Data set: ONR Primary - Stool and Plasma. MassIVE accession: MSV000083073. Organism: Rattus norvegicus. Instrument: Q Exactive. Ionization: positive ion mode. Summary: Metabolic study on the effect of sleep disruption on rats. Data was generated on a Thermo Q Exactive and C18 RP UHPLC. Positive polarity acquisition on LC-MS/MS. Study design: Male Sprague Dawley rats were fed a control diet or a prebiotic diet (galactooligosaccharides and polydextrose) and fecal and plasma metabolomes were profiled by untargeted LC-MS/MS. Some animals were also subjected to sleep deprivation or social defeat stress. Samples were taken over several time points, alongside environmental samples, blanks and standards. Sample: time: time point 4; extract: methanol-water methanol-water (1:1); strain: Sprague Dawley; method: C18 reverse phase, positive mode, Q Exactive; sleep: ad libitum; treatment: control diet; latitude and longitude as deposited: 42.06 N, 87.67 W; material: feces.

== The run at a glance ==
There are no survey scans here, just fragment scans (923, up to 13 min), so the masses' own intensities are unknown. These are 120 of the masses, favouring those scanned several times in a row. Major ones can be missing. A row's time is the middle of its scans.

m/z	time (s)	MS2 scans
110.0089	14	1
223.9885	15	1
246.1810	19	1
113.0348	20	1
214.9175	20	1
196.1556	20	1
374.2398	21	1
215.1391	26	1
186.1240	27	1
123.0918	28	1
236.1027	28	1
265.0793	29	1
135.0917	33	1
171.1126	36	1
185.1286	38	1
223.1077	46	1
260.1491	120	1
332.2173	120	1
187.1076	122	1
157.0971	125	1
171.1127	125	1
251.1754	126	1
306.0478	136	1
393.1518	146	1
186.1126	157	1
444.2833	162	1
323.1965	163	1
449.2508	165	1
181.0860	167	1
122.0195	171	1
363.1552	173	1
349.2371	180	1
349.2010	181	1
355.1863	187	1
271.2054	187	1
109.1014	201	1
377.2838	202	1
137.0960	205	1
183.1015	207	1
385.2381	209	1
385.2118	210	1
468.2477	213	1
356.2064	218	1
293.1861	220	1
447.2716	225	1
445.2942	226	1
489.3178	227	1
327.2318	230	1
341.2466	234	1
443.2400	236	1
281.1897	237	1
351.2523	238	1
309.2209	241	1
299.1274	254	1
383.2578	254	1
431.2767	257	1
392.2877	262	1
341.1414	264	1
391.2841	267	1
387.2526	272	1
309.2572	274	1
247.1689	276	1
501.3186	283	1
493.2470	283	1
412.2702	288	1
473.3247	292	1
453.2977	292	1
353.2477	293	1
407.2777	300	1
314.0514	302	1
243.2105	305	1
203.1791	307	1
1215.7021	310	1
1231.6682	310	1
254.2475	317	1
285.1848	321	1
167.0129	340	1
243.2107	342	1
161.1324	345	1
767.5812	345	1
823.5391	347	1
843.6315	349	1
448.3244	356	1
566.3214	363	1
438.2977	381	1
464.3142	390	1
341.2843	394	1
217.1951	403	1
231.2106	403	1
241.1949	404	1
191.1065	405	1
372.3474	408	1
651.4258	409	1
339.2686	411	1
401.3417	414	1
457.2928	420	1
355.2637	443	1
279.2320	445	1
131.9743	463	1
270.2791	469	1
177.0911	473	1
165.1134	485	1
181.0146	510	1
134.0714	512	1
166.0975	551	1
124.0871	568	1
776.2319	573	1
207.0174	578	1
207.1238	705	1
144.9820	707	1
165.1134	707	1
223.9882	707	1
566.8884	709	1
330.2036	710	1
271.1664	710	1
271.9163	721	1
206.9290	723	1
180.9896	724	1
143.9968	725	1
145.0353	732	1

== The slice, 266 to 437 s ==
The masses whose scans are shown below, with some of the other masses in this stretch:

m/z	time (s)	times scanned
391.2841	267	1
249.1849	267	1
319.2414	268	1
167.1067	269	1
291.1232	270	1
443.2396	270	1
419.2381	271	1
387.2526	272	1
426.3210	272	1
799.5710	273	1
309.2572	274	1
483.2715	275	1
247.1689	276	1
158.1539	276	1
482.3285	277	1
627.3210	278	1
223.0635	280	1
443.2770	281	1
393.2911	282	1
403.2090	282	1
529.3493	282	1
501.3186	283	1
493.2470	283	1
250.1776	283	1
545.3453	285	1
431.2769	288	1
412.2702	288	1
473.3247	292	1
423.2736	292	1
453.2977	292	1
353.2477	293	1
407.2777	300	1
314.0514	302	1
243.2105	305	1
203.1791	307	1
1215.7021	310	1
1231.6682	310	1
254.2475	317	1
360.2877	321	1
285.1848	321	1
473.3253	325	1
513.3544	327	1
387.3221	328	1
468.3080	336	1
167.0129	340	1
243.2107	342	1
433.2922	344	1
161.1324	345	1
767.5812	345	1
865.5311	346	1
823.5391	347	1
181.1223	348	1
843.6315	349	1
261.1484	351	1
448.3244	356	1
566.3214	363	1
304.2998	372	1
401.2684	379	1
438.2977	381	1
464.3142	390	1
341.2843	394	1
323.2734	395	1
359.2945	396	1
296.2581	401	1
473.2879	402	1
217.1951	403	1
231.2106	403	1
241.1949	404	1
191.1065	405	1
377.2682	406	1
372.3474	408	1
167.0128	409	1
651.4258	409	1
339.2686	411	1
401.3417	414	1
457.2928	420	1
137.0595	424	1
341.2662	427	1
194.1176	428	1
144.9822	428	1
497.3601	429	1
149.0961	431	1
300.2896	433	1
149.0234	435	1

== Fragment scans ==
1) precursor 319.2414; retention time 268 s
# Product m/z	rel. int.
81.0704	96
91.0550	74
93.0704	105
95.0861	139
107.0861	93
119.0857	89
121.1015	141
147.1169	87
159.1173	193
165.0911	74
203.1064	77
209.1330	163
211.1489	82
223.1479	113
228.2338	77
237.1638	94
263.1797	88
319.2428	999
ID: Best ion formula, uncertain: C24H31+. This scan alone may not settle the call.
Peak formulas, by exact mass:
  319.2428 C24H31+ (precursor)
  263.1797 C20H23+ (C4H8 lost)
  237.1638 C18H21+ (C6H10 lost)
  223.1479 C17H19+ (C7H12 lost)
  211.1489 C16H19+
  209.1330 C16H17+
  159.1173 C12H15+
  147.1169 C11H15+
  121.1015 C9H13+
  119.0857 C9H11+
  107.0861 C8H11+
  95.0861 C7H11+
  93.0704 C7H9+
  91.0550 C7H7+
  81.0704 C6H9+

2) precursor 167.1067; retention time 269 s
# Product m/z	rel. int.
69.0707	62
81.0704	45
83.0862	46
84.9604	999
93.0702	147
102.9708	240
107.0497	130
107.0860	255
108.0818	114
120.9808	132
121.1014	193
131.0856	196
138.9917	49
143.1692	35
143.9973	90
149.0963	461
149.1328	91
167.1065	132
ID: Composition C10H15O2+; not identified further.

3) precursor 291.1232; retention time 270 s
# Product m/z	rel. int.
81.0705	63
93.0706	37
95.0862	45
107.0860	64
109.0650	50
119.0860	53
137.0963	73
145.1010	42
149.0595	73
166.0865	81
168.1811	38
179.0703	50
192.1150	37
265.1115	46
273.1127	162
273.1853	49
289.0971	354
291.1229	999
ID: Composition C16H19O5+; not identified further. This scan alone may not settle the call.
Peak formulas, by exact mass:
  291.1229 C16H19O5+ (precursor)
  273.1127 C16H17O4+ (H2O lost)
  192.1150 C12H16O2+•
  179.0703 C10H11O3+
  149.0595 C9H9O2+
  145.1010 C11H13+
  137.0963 C9H13O+
  119.0860 C9H11+
  109.0650 C7H9O+
  107.0860 C8H11+
  95.0862 C7H11+
  93.0706 C7H9+
  81.0705 C6H9+

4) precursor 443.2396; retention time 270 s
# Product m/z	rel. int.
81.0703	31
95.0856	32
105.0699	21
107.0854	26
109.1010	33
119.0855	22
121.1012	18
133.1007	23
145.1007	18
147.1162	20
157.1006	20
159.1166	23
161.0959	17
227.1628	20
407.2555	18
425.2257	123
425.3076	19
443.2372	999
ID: By mass alone: 159.1166 C12H15+, 121.1012 C9H13+, 119.0855 C9H11+, 109.1010 C8H13+, 107.0854 C8H11+, 105.0699 C8H9+, 95.0856 C7H11+, 81.0703 C6H9+.

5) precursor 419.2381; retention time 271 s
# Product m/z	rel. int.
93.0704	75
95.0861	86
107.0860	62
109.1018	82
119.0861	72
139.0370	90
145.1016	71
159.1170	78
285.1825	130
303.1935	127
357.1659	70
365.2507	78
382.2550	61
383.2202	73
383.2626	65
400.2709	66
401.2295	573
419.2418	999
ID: Neutral losses: H2O to 401.2295, HCl to 383.2626. By mass alone: 159.1170 C12H15+, 145.1016 C11H13+, 119.0861 C9H11+, 109.1018 C8H13+, 107.0860 C8H11+, 95.0861 C7H11+, 93.0704 C7H9+.

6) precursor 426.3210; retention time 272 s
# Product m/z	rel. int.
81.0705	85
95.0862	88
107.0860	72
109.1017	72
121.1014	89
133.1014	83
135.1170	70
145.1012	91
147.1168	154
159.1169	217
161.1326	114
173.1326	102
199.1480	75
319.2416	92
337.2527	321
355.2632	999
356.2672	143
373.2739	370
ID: [M+NH4]+ of C24H40O5, probably Muricholic acid, CC(CCC(=O)O)C1CCC2C3C(O)C(O)C4CC(O)CCC4(C)C3CCC12C. Class: Steroids and steroid derivatives.
Peak formulas, by exact mass:
  373.2739 C24H37O3+ (2 H2O + NH3 lost)
  355.2632 C24H35O2+
  337.2527 C24H33O+
  199.1480 C15H19+
  173.1326 C13H17+
  161.1326 C12H17+
  159.1169 C12H15+
  147.1168 C11H15+
  145.1012 C11H13+
  135.1170 C10H15+
  133.1014 C10H13+
  121.1014 C9H13+
  109.1017 C8H13+
  107.0860 C8H11+
  95.0862 C7H11+
  81.0705 C6H9+
Structure candidates for C24H40O5 [M+NH4]+, most likely first:
  Muricholic acid, CC(CCC(=O)O)C1CCC2C3C(O)C(O)C4CC(O)CCC4(C)C3CCC12C: 73%
  CC(CCC(=O)O)C1CCC2C3C(O)CC4CC(O)CCC4(C)C3C(O)CC12C: 5%
  other: 22%

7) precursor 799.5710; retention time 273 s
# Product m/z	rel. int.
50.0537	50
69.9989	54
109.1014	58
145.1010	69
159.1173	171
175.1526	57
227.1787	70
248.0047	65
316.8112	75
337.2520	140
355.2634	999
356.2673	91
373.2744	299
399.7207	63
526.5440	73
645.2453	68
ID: By mass alone: 159.1173 C12H15+, 145.1010 C11H13+, 109.1014 C8H13+.

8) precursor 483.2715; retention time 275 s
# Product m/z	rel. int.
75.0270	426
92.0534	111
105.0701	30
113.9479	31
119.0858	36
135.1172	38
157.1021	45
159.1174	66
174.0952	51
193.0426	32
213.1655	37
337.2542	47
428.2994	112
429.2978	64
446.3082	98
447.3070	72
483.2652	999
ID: By mass alone: 159.1174 C12H15+, 157.1021 C12H13+, 135.1172 C10H15+, 119.0858 C9H11+, 105.0701 C8H9+.

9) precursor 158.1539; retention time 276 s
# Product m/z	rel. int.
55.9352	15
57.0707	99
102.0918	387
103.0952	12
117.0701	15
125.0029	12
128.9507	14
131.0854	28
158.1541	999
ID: Likely formula C9H19NO ([M+H]+, ion C9H20NO+). This scan alone may not settle the call.
Peak formulas, by exact mass:
  158.1541 C9H20NO+ (precursor)
  102.0918 C5H12NO+ (C4H8 lost)
  57.0707 C4H9+

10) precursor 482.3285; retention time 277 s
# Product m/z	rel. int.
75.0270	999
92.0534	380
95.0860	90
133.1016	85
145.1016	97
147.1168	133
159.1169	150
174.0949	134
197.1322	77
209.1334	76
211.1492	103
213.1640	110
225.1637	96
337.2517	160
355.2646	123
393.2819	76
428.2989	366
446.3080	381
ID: [M+H]+ of C27H47NO4S; a weak lead is CSCCNC(=O)CCC(C)C1CCC2C3C(O)CC4CC(O)CCC4(C)C3CC(O)C12C or something close to it. Class: Steroids and steroid derivatives.
Peak formulas, by exact mass:
  428.2989 C27H42NOS+ (3 H2O lost)
  393.2819 C24H41O2S+ (C3H7NO2 lost)
  355.2646 C24H35O2+
  225.1637 C17H21+
  213.1640 C16H21+
  211.1492 C16H19+
  209.1334 C16H17+
  197.1322 C15H17+
  174.0949 C8H16NOS+
  159.1169 C12H15+
  147.1168 C11H15+
  145.1016 C11H13+
  133.1016 C10H13+
  95.0860 C7H11+
  92.0534 C3H10NS+
  75.0270 C3H7S+
Structure candidates for C27H47NO4S [M+H]+, most likely first:
  CSCCNC(=O)CCC(C)C1CCC2C3C(O)CC4CC(O)CCC4(C)C3CC(O)C12C: 36%
  CSCCNC(=O)CCC(C)C1CCC2C3C(O)C(O)C4CC(O)CCC4(C)C3CCC12C: 14%
  CSCCNC(=O)CCC(C)C1C(O)CC2C3C(O)CC4CC(O)CCC4(C)C3CCC21C (in silico): 3%
  other: 47%

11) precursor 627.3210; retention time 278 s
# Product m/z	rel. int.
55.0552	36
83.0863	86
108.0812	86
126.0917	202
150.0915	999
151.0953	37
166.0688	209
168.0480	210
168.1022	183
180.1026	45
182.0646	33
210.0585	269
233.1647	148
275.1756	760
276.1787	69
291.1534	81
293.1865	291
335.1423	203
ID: Best ion formula, uncertain: C33H47N4O6S+.
Peak formulas, by exact mass:
  293.1865 C16H25N2O3+
  291.1534 C16H23N2OS+
  275.1756 C16H23N2O2+
  233.1647 C14H21N2O+
  210.0585 C10H12NO2S+
  180.1026 C10H14NO2+
  168.1022 C9H14NO2+
  168.0480 C8H10NOS+
  166.0688 C9H12NS+
  150.0915 C9H12NO+
  126.0917 C7H12NO+
  108.0812 C7H10N+
  83.0863 C6H11+

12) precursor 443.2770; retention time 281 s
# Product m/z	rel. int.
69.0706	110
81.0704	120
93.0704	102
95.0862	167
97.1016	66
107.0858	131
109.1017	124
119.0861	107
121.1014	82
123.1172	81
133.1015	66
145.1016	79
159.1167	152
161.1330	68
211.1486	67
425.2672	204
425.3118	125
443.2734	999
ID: Neutral losses: H2O to 425.2672. Candidate ion formulas, none certain: C20H44O8P+, score 0.70; C25H40NaO5+, score 0.13. The first would be C20H43O8P as [M+H]+. Assuming C20H44O8P+: fragment formulas: 425.2672 C20H42O7P+, 211.1486 C16H19+, 161.1330 C12H17+, 159.1167 C12H15+, 145.1016 C11H13+, 133.1015 C10H13+, 123.1172 C9H15+, 121.1014 C9H13+, 119.0861 C9H11+, 109.1017 C8H13+, 107.0858 C8H11+, 97.1016 C7H13+, 95.0862 C7H11+, 93.0704 C7H9+, 81.0704 C6H9+, 69.0706 C5H9+.

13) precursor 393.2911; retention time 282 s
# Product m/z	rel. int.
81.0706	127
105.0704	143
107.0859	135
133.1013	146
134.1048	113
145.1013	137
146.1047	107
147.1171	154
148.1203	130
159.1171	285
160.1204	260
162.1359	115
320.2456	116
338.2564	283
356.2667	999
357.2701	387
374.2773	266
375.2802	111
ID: By mass alone: 159.1171 C12H15+, 147.1171 C11H15+, 145.1013 C11H13+, 133.1013 C10H13+, 107.0859 C8H11+, 105.0704 C8H9+, 81.0706 C6H9+.

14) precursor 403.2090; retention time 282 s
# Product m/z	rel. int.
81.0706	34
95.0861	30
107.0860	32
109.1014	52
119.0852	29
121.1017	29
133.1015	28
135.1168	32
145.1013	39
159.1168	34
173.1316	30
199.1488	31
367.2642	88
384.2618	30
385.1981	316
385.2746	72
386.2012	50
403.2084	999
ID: Likely formula C21H32O6 ([M+Na]+, ion C21H32NaO6+).
Peak formulas, by exact mass:
  403.2084 C21H32NaO6+ (precursor)
  385.1981 C21H30NaO5+ (H2O lost)
  199.1488 C15H19+
  159.1168 C12H15+
  145.1013 C11H13+
  135.1168 C10H15+
  133.1015 C10H13+
  121.1017 C9H13+
  119.0852 C9H11+
  109.1014 C8H13+
  107.0860 C8H11+
  95.0861 C7H11+
  81.0706 C6H9+

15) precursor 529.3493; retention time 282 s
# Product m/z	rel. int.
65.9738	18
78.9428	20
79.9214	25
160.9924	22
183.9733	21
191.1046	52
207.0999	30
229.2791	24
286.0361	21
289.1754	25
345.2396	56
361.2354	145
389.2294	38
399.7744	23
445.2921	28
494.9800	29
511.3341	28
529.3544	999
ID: Best ion formula, uncertain: C30H50NaO6+.
Peak formulas, by exact mass:
  529.3544 C30H50NaO6+ (precursor)
  445.2921 C25H42NaO5+ (C5H8O lost)
  389.2294 C21H34NaO5+
  361.2354 C20H34NaO4+
  345.2396 C20H34NaO3+
  207.0999 C10H16NaO3+
  191.1046 C10H16NaO2+

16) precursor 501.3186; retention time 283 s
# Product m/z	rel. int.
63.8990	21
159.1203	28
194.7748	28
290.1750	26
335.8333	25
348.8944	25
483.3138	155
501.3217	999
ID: Best ion formula, uncertain: C28H46NaO6+. This scan alone may not settle the call.

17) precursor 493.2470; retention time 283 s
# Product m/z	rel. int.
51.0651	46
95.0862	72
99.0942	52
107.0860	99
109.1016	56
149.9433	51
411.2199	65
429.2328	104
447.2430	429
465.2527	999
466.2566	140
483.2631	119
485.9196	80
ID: Neutral losses: CO to 465.2527, CH2O2 to 447.2430, CH2O2 + H2O to 429.2328. By mass alone: 109.1016 C8H13+, 107.0860 C8H11+, 95.0862 C7H11+. Candidate ion formulas, none certain: C23H41O9S+, score 0.16.

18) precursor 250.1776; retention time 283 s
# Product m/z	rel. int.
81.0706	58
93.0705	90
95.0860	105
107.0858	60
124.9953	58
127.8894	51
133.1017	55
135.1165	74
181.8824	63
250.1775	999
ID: [M+Na]+ of C13H25NO2; a weak lead is 13-aminotridec-8-enoic acid, NCCCCC=CCCCCCCC(=O)O or something close to it. Class: Fatty Acyls. Another ion of the same compound would help confirm this.
Peak formulas, by exact mass:
  250.1775 C13H25NNaO2+ (precursor)
  135.1165 C10H15+
  133.1017 C10H13+
  107.0858 C8H11+
  95.0860 C7H11+
  93.0705 C7H9+
  81.0706 C6H9+

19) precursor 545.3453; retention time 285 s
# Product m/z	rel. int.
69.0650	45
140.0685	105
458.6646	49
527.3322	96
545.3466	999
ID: Best ion formula, uncertain: C30H50NaO7+. This scan alone may not settle the call.

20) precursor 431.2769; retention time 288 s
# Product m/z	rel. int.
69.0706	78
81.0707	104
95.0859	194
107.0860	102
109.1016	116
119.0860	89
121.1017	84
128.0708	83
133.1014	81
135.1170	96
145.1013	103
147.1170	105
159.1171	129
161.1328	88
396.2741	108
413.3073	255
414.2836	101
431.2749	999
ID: By mass alone: 161.1328 C12H17+, 159.1171 C12H15+, 147.1170 C11H15+, 145.1013 C11H13+, 135.1170 C10H15+, 133.1014 C10H13+, 128.0708 C6H10NO2+, 121.1017 C9H13+, 119.0860 C9H11+, 109.1016 C8H13+, 107.0860 C8H11+, 95.0859 C7H11+, 69.0706 C5H9+.

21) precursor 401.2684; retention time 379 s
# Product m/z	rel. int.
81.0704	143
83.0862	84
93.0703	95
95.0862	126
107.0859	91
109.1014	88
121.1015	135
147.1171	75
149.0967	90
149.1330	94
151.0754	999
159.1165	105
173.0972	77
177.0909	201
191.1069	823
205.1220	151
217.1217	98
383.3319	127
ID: Likely formula C25H36O4 ([M+H]+, ion C25H37O4+). Class: Prenol lipids.
Peak formulas, by exact mass:
  205.1220 C13H17O2+
  191.1069 C12H15O2+
  177.0909 C11H13O2+
  173.0972 C12H13O+
  159.1165 C12H15+
  151.0754 C9H11O2+
  149.1330 C11H17+
  149.0967 C10H13O+
  147.1171 C11H15+
  121.1015 C9H13+
  109.1014 C8H13+
  107.0859 C8H11+
  95.0862 C7H11+
  93.0703 C7H9+
  83.0862 C6H11+
  81.0704 C6H9+
Structure candidates for C25H36O4 [M+H]+, most likely first:
  11'-carboxy-gamma-tocotrienol, CC(=CCCC1(C)CCc2cc(O)c(C)c(C)c2O1)CCC=C(C)CCC(=O)O: 57%
  other: 43%

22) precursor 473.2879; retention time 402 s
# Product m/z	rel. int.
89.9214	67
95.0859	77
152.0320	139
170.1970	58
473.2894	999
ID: Best ion formula, uncertain: C28H41O6+. This scan alone may not settle the call.
Peak formulas, by exact mass:
  473.2894 C28H41O6+ (precursor)
  95.0859 C7H11+
Structure candidates for C28H40O6 [M+H]+, most likely first:
  CCC(C)C(=O)C(C)C1=CC(=O)C2=C(OC3(C)CCC4OC(C)(C)C(O)CCC4(C)C3C2)C1=O: 7%
  Cochlioquinone b, CCC(C)C(=O)C(C)C1=CC(=O)C2=C(OC3(C)CCC4OC(C(C)(C)O)CCC4(C)C3C2)C1=O: 6%
  other: 87%

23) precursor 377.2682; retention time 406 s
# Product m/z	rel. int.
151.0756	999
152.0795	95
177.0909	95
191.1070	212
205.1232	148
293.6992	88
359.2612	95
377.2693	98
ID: Composition C23H37O4+; not identified further. Class: Benzopyrans.
Peak formulas, by exact mass:
  377.2693 C23H37O4+ (precursor)
  205.1232 C13H17O2+
  191.1070 C12H15O2+
  177.0909 C11H13O2+
  151.0756 C9H11O2+

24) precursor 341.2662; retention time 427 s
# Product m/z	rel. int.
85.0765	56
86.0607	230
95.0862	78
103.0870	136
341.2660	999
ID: Composition C18H38NaO4+; not identified further. Another ion of the same compound would help confirm this.

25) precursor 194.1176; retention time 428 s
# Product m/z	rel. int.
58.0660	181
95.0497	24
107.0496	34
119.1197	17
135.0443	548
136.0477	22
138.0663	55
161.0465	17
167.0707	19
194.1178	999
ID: Tentatively (4-carboxyphenyl)methyl-trimethylazanium, C[N+](C)(C)Cc1ccc(C(=O)O)cc1 (C11H16NO2, [M]+).
Peak formulas, by exact mass:
  194.1178 C11H16NO2+ (precursor)
  135.0443 C8H7O2+ (C3H9N lost)
  107.0496 C7H7O+ (C4H9NO lost)
  95.0497 C6H7O+ (C5H9NO lost)
  58.0660 C3H8N+
Structure candidates for C11H16NO2 [M]+, most likely first:
  (4-carboxyphenyl)methyl-trimethylazanium, C[N+](C)(C)Cc1ccc(C(=O)O)cc1: 56%
  (3-carboxyphenyl)methyl-trimethylazanium, C[N+](C)(C)Cc1cccc(C(=O)O)c1: 6%
  other: 38%

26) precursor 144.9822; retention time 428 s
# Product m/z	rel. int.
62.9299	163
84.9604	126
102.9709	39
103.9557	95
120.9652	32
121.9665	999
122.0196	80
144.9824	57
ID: Likely inorganic or metal-containing ion.

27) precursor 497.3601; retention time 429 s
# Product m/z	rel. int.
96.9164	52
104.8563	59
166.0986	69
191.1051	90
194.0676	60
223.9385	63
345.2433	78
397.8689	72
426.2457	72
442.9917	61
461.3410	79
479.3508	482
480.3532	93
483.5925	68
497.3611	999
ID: Best ion formula, uncertain: C30H50NaO4+.
Peak formulas, by exact mass:
  497.3611 C30H50NaO4+ (precursor)
  479.3508 C30H48NaO3+ (H2O lost)
  345.2433 C22H33O3+
  191.1051 C10H16NaO2+
  166.0986 C10H14O2+•

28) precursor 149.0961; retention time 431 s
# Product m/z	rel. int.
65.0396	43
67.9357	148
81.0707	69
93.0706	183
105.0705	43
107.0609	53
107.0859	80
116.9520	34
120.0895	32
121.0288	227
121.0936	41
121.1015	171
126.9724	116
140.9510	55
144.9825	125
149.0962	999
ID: Composition C10H13O+; not identified further. This scan alone may not settle the call.

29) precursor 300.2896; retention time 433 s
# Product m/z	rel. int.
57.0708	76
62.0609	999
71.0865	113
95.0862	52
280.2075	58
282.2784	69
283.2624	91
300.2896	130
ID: [M+H]+ of C18H37NO2; probably Palmitoylethanolamide, CCCCCCCCCCCCCCCC(=O)NCCO or a near isomer. Class: Organonitrogen compounds.
Peak formulas, by exact mass:
  300.2896 C18H38NO2+ (precursor)
  95.0862 C7H11+
  71.0865 C5H11+
  62.0609 C2H8NO+
  57.0708 C4H9+

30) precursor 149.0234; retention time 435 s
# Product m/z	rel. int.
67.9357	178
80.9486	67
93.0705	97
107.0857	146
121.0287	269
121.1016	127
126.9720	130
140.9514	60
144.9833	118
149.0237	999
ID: Best ion formula, uncertain: C8H5O3+.

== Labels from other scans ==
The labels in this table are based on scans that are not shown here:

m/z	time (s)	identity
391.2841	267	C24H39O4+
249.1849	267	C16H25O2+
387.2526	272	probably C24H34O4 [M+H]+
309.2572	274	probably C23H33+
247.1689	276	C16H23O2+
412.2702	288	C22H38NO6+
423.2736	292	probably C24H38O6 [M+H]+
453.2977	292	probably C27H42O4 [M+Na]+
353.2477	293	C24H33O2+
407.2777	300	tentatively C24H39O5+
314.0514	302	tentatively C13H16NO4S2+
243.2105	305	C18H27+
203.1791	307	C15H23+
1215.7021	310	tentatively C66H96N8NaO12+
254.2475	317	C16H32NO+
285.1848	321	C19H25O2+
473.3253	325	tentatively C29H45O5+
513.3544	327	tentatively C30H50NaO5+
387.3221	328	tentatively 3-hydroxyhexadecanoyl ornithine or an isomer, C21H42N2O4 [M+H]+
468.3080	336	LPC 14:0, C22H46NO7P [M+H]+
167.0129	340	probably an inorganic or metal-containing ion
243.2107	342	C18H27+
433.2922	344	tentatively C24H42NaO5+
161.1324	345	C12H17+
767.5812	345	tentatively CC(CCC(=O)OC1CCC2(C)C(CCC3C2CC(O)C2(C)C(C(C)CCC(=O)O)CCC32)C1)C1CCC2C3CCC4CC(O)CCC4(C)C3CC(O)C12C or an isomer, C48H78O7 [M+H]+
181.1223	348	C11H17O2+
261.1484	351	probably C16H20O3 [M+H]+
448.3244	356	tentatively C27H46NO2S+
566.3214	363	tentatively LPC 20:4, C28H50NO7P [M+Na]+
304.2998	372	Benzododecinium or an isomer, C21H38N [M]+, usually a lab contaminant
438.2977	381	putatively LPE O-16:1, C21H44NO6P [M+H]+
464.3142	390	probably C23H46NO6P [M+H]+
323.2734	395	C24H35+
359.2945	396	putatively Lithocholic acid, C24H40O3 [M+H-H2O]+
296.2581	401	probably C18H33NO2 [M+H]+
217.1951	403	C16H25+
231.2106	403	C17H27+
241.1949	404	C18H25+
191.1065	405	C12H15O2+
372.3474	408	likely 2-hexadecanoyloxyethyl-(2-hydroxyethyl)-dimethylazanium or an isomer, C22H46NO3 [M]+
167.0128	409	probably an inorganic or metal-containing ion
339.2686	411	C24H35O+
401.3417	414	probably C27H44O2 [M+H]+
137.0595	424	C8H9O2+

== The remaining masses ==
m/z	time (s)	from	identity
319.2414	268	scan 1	tentatively C24H31+
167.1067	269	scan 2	probably C10H15O2+
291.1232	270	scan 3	probably C16H19O5+
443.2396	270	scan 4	unlabelled
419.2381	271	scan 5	unlabelled
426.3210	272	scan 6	likely Muricholic acid, C24H40O5 [M+NH4]+
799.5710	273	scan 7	unlabelled
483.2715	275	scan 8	unlabelled
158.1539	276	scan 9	probably C9H19NO [M+H]+
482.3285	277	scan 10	tentatively CSCCNC(=O)CCC(C)C1CCC2C3C(O)CC4CC(O)CCC4(C)C3CC(O)C12C or an isomer, C27H47NO4S [M+H]+
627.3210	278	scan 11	tentatively C33H47N4O6S+
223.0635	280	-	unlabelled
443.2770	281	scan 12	unlabelled
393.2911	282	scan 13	unlabelled
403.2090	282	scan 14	probably C21H32O6 [M+Na]+
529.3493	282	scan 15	tentatively C30H50NaO6+
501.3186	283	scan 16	tentatively C28H46NaO6+
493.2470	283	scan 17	unlabelled
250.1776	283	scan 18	tentatively 13-aminotridec-8-enoic acid or an isomer, C13H25NO2 [M+Na]+
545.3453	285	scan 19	tentatively C30H50NaO7+
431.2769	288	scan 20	unlabelled
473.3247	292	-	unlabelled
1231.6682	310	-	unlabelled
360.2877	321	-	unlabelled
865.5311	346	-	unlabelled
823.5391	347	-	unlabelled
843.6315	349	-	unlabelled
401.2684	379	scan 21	probably C25H36O4 [M+H]+
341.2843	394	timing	probably [M+H-2H2O]+ of the molecule that gives 359.2945 (putatively Lithocholic acid)
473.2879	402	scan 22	tentatively C28H41O6+
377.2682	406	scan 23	C23H37O4+
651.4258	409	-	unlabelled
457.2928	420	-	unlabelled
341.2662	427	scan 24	probably C18H38NaO4+
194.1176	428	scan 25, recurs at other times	tentatively (4-carboxyphenyl)methyl-trimethylazanium, C11H16NO2 [M]+, usually a lab contaminant (perhaps background, or a peak's tail)
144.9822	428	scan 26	probably an inorganic or metal-containing ion
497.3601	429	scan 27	tentatively C30H50NaO4+
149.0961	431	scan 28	probably C10H13O+
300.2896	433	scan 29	likely Palmitoylethanolamide or an isomer, C18H37NO2 [M+H]+
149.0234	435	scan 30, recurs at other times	tentatively C8H5O3+ (perhaps background, or a peak's tail)

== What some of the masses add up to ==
- At 396 s, 2 masses probably come from one molecule, putatively Lithocholic acid (C24H40O3): 359.2945 [M+H-H2O]+ and 341.2843 [M+H-2H2O]+.